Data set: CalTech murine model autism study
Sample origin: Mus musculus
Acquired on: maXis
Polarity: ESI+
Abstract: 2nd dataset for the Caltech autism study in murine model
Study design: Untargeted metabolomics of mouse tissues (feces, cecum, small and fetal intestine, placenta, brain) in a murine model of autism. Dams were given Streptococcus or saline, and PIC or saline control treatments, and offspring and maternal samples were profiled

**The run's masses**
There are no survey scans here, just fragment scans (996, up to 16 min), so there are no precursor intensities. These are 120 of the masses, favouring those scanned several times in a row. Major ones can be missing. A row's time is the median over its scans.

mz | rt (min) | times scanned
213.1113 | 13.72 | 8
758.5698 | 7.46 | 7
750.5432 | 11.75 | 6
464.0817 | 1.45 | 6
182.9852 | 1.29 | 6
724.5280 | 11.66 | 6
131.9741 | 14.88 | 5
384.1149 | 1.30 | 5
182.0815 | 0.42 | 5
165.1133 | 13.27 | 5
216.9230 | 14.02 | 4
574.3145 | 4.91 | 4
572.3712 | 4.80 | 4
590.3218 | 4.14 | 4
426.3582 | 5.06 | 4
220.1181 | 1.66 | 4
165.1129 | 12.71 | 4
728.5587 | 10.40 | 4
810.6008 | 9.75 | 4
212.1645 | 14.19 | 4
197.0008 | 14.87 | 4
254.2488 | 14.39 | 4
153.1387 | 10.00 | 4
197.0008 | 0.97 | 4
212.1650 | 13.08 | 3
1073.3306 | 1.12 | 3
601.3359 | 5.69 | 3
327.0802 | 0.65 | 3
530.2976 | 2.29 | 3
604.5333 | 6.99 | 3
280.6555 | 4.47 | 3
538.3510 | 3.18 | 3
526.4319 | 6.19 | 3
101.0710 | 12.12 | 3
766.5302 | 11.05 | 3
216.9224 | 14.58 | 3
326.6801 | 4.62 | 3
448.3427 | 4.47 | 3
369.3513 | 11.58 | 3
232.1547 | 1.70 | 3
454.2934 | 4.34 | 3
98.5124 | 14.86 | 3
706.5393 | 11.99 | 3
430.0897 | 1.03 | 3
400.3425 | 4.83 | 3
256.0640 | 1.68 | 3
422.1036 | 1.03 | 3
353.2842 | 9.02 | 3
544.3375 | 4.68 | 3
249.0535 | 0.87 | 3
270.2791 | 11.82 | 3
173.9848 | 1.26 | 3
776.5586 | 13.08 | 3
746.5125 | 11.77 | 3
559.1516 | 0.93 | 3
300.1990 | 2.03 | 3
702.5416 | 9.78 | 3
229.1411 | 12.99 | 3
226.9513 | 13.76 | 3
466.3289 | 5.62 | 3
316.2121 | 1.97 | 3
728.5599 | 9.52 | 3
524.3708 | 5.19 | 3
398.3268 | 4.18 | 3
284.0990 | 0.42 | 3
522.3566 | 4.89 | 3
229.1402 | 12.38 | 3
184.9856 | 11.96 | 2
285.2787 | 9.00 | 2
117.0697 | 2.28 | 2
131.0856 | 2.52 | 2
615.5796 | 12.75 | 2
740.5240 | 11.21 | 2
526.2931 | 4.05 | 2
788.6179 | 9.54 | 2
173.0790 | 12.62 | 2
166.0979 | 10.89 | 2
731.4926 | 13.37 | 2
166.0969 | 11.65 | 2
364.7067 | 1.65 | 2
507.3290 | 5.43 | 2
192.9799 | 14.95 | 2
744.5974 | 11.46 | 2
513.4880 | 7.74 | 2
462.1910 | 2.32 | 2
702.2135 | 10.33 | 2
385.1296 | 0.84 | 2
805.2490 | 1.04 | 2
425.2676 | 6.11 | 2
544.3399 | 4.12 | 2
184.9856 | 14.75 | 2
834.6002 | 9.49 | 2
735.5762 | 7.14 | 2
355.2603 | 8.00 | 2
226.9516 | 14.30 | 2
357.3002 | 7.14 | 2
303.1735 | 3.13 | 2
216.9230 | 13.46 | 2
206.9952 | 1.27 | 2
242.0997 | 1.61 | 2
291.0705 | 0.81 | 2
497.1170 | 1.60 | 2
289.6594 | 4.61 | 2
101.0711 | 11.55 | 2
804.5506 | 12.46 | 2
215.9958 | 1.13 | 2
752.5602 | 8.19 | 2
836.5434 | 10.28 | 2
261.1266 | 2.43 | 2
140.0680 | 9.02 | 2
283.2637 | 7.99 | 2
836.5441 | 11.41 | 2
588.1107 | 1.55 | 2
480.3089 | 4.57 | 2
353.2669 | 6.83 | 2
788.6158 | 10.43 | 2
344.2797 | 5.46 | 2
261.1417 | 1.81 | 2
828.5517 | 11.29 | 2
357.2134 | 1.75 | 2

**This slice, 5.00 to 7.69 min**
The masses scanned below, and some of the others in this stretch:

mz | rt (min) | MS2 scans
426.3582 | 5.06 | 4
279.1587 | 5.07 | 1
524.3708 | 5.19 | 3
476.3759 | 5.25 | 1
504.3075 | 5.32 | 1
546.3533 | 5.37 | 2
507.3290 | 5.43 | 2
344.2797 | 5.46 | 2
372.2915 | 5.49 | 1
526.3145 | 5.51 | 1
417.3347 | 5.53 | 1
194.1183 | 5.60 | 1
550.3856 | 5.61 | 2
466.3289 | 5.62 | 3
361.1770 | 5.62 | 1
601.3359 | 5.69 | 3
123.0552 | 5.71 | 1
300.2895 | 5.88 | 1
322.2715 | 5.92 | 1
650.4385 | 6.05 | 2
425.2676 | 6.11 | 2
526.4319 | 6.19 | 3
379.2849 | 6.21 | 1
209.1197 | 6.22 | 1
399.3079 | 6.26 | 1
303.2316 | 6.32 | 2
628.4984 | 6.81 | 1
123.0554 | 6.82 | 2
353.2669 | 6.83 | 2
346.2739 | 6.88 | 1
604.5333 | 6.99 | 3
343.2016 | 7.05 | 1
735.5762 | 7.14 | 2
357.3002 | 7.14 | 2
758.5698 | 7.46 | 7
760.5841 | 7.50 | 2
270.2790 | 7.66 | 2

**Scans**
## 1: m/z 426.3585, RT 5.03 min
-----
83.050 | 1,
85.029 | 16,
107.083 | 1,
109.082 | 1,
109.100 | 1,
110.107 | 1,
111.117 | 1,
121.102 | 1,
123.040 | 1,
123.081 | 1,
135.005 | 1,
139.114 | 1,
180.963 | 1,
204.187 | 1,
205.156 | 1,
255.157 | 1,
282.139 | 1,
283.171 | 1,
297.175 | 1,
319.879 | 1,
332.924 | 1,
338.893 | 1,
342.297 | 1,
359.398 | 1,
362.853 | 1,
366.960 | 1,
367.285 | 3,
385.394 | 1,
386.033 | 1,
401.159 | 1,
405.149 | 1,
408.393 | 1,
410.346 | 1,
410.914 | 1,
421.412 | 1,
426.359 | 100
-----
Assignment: The ion is C25H48NO4+. Class: Fatty Acyls.
Peaks: 426.359: C25H48NO4+ (precursor); 367.285: C22H39O4+; 121.102: C9H13+; 111.117: C8H15+; 85.029: C4H5O2+

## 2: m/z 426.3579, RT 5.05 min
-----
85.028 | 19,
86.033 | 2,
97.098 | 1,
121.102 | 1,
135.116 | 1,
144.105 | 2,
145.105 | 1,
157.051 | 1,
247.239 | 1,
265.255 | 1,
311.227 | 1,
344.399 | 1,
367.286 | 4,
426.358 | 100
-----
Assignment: CAR 18:1, C25H47NO4, [M+H]+ (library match). Double-bond position and branching are not determined.
Peaks: 426.358: C25H48NO4+ (precursor); 135.116: C10H15+; 85.028: C4H5O2+

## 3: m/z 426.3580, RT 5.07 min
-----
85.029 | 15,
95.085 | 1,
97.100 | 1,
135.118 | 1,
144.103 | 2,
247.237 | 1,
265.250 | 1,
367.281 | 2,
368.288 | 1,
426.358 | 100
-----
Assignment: Lipid CAR 18:1 (C25H47NO4, [M+H]+), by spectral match.
Peaks: 426.358: C25H48NO4+ (precursor); 135.118: C10H15+; 95.085: C7H11+; 85.029: C4H5O2+

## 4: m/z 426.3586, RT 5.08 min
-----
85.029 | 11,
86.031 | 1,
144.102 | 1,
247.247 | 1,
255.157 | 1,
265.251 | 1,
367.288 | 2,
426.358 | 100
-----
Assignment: The ion is C25H48NO4+.
Peaks: 426.358: C25H48NO4+ (precursor); 144.102: C7H14NO2+; 85.029: C4H5O2+

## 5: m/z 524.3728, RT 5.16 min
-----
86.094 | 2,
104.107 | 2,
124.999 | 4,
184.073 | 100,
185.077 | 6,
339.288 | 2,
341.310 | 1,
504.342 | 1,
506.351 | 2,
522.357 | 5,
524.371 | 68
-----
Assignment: lysophosphatidylcholine; LPC 18:0; C26H54NO7P; [M+H]+.
Peaks: 524.371: C26H55NO7P+ (precursor); 184.073: C5H15NO4P+; 124.999: C2H6O4P+

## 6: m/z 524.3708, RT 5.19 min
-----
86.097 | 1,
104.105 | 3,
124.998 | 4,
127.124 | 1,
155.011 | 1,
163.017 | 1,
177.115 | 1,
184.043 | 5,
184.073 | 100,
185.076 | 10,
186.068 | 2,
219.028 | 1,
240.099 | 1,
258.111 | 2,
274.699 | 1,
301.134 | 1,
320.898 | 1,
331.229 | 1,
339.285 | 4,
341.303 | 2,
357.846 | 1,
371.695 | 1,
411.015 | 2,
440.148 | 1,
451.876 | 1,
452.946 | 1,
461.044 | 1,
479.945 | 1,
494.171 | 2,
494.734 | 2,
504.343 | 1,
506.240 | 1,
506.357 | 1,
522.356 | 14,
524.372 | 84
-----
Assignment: The ion is C26H55NO7P+. Class: Glycerophospholipids.
Peaks: 524.372: C26H55NO7P+ (precursor); 184.073: C5H15NO4P+

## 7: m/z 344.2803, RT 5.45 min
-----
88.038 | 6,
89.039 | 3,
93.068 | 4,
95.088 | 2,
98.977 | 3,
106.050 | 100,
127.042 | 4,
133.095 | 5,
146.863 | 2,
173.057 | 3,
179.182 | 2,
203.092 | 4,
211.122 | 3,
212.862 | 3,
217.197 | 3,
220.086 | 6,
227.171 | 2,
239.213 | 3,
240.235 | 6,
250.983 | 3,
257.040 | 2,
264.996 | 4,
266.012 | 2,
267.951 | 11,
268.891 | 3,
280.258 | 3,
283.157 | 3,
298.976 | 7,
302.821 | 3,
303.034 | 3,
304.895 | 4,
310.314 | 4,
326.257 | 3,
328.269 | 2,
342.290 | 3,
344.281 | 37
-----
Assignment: The ion is C19H38NO4+.
Peaks: 344.281: C19H38NO4+ (precursor); 106.050: C3H8NO3+; 88.038: C3H6NO2+

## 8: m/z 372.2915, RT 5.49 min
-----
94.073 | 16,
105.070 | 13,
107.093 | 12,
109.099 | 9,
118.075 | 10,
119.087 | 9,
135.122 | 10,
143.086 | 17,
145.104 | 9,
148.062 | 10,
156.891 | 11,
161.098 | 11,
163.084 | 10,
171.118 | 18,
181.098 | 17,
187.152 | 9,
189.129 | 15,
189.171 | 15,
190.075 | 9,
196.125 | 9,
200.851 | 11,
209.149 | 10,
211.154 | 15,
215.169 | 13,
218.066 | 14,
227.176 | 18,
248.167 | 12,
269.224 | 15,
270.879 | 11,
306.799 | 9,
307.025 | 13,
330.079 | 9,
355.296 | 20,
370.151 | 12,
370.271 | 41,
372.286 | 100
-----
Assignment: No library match. No formula scored well. By mass alone: 148.062 C6H6N5+, 143.086 C11H11+, 105.070 C8H9+.

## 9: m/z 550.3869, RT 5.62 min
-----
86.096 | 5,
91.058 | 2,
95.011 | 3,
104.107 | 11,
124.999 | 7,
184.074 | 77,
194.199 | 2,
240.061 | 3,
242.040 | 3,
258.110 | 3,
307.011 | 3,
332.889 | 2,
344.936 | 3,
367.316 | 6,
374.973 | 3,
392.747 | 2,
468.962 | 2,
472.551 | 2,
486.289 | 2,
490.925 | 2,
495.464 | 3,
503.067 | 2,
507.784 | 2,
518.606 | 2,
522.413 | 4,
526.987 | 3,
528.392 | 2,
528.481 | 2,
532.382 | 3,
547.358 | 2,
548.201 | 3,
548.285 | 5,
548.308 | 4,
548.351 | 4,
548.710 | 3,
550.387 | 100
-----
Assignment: Level 3: LPC 20:1 | C28H56NO7P | [M+H]+.
Peaks: 550.387: C28H57NO7P+ (precursor); 184.074: C5H15NO4P+; 104.107: C5H14NO+; 86.096: C5H12N+

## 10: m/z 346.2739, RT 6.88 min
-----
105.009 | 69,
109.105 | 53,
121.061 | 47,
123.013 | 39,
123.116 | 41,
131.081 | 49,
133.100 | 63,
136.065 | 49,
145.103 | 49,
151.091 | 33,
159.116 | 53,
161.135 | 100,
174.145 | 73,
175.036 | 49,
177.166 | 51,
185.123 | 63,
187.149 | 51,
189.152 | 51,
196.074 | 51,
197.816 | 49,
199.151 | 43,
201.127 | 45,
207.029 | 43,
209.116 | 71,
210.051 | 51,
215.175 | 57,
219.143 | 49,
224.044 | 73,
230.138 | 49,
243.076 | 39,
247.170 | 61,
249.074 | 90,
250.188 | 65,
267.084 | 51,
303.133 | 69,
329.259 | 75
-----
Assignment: Best ion formula, uncertain: C22H36NO2+. Some main peaks are unassigned, so the spectrum may be mixed.

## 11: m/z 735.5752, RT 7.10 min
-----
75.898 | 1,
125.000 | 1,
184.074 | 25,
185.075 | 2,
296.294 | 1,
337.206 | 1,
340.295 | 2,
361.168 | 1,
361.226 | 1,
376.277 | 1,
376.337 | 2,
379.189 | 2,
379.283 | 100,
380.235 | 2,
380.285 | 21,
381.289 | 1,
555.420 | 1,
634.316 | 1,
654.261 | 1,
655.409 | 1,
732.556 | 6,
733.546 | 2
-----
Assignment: The ion is C42H80NaO8+.

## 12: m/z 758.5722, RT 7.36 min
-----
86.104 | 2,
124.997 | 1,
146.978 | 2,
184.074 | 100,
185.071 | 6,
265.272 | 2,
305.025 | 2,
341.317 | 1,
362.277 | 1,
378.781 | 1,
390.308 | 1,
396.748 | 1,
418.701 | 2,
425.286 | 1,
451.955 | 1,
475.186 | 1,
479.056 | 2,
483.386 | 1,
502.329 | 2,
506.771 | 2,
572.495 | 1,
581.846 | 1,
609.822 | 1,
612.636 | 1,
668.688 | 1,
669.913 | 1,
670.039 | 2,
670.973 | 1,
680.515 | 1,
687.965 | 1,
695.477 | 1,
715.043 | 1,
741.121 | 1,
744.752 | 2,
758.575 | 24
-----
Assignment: [M+H]+ of PC 34:2, C42H80NO8P (rule-based lipid annotation).
Peaks: 758.575: C42H81NO8P+ (precursor); 184.074: C5H15NO4P+

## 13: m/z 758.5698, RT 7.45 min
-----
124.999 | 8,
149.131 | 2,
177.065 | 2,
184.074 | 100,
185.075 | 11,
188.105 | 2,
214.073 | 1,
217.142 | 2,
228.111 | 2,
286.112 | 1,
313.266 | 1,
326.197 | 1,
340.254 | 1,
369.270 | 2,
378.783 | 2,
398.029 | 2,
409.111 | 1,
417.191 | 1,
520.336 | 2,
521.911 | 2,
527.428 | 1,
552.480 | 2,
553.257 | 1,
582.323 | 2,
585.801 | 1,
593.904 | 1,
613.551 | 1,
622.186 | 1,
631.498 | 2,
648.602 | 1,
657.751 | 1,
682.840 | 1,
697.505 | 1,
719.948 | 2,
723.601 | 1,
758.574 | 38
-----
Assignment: PC 34:2, C42H80NO8P, [M+H]+; phosphatidylcholine by its class-specific fragments.
Peaks: 758.574: C42H81NO8P+ (precursor); 184.074: C5H15NO4P+; 124.999: C2H6O4P+

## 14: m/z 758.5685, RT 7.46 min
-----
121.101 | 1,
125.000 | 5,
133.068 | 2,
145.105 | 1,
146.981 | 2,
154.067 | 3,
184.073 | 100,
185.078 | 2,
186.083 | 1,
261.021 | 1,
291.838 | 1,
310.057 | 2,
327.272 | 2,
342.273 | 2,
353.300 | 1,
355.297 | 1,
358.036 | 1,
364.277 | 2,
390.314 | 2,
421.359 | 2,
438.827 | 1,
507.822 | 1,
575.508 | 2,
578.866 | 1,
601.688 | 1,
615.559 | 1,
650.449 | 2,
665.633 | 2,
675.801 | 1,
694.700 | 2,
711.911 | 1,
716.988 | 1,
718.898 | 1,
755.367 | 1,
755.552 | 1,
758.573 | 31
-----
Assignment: Lipid: PC 34:2 (C42H80NO8P, [M+H]+). Only the total of carbons and double bonds is known.
Peaks: 758.573: C42H81NO8P+ (precursor); 184.073: C5H15NO4P+; 125.000: C2H6O4P+

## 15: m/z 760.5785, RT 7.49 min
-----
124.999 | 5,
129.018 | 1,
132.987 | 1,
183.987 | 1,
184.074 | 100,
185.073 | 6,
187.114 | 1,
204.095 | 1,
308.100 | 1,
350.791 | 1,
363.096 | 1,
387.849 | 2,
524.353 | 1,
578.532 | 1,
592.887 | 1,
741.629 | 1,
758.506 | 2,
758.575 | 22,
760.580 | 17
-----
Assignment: A weak lead: PC 34:2, C42H80NO8P, [M+H]+. What was isolated is the M+2 isotope of that ion.

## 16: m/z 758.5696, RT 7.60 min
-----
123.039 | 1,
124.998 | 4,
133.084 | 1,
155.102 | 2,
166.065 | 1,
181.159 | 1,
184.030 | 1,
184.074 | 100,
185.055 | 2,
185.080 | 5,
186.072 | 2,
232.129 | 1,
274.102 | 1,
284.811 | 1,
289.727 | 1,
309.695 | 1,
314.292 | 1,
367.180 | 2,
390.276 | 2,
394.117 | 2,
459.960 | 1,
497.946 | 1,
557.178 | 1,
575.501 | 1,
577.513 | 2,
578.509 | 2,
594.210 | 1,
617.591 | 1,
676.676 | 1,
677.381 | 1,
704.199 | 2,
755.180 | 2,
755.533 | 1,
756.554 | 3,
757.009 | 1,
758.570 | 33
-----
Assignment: Level 3: PC 34:2 | C42H80NO8P | [M+H]+.
Peaks: 758.570: C42H81NO8P+ (precursor); 184.074: C5H15NO4P+

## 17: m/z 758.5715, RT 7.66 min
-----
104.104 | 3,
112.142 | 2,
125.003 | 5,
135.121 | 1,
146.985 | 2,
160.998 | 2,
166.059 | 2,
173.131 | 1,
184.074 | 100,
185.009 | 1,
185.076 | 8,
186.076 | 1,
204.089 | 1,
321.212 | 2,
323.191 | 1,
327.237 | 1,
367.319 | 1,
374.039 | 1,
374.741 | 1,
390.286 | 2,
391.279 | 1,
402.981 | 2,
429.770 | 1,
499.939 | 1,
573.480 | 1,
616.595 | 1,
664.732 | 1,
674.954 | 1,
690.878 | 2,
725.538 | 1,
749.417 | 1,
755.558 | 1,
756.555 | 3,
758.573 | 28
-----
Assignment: Fragments are those of a phosphatidylcholine. Mass fits PC 34:2, C42H80NO8P, as [M+H]+.
Peaks: 758.573: C42H81NO8P+ (precursor); 184.074: C5H15NO4P+

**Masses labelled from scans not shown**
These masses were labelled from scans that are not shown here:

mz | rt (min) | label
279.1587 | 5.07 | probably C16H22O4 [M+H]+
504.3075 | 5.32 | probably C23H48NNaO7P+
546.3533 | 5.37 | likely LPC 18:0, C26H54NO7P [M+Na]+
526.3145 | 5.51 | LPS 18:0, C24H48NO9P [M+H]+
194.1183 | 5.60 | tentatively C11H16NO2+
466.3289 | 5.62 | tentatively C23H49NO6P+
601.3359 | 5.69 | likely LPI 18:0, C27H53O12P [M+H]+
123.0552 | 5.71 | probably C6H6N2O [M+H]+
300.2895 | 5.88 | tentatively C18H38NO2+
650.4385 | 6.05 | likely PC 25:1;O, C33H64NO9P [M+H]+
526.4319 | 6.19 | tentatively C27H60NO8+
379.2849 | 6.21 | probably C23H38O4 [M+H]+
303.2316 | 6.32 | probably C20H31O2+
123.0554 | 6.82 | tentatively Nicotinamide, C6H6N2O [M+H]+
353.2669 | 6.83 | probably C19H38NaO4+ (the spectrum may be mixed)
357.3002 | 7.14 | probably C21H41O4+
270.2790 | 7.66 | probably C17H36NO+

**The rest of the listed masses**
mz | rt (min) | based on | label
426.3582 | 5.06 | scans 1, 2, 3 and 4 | putatively CAR 18:1, C25H47NO4 [M+H]+
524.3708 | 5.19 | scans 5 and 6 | LPC 18:0, C26H54NO7P [M+H]+
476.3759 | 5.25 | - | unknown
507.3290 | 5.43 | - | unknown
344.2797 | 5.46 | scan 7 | C19H38NO4+
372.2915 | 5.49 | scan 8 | unknown
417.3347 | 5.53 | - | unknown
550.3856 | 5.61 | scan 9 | LPC 20:1, C28H56NO7P [M+H]+
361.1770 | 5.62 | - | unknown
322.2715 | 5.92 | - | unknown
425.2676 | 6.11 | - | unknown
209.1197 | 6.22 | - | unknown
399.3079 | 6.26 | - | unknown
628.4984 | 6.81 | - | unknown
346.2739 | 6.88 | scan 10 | tentatively C22H36NO2+ (the spectrum may be mixed)
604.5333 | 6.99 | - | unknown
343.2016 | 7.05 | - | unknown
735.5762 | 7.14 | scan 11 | C42H80NaO8+
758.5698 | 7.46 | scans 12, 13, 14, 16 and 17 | PC 34:2, C42H80NO8P [M+H]+
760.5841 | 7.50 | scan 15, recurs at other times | perhaps an isotope peak of C42H81NO8P+ (perhaps background, or a peak's tail)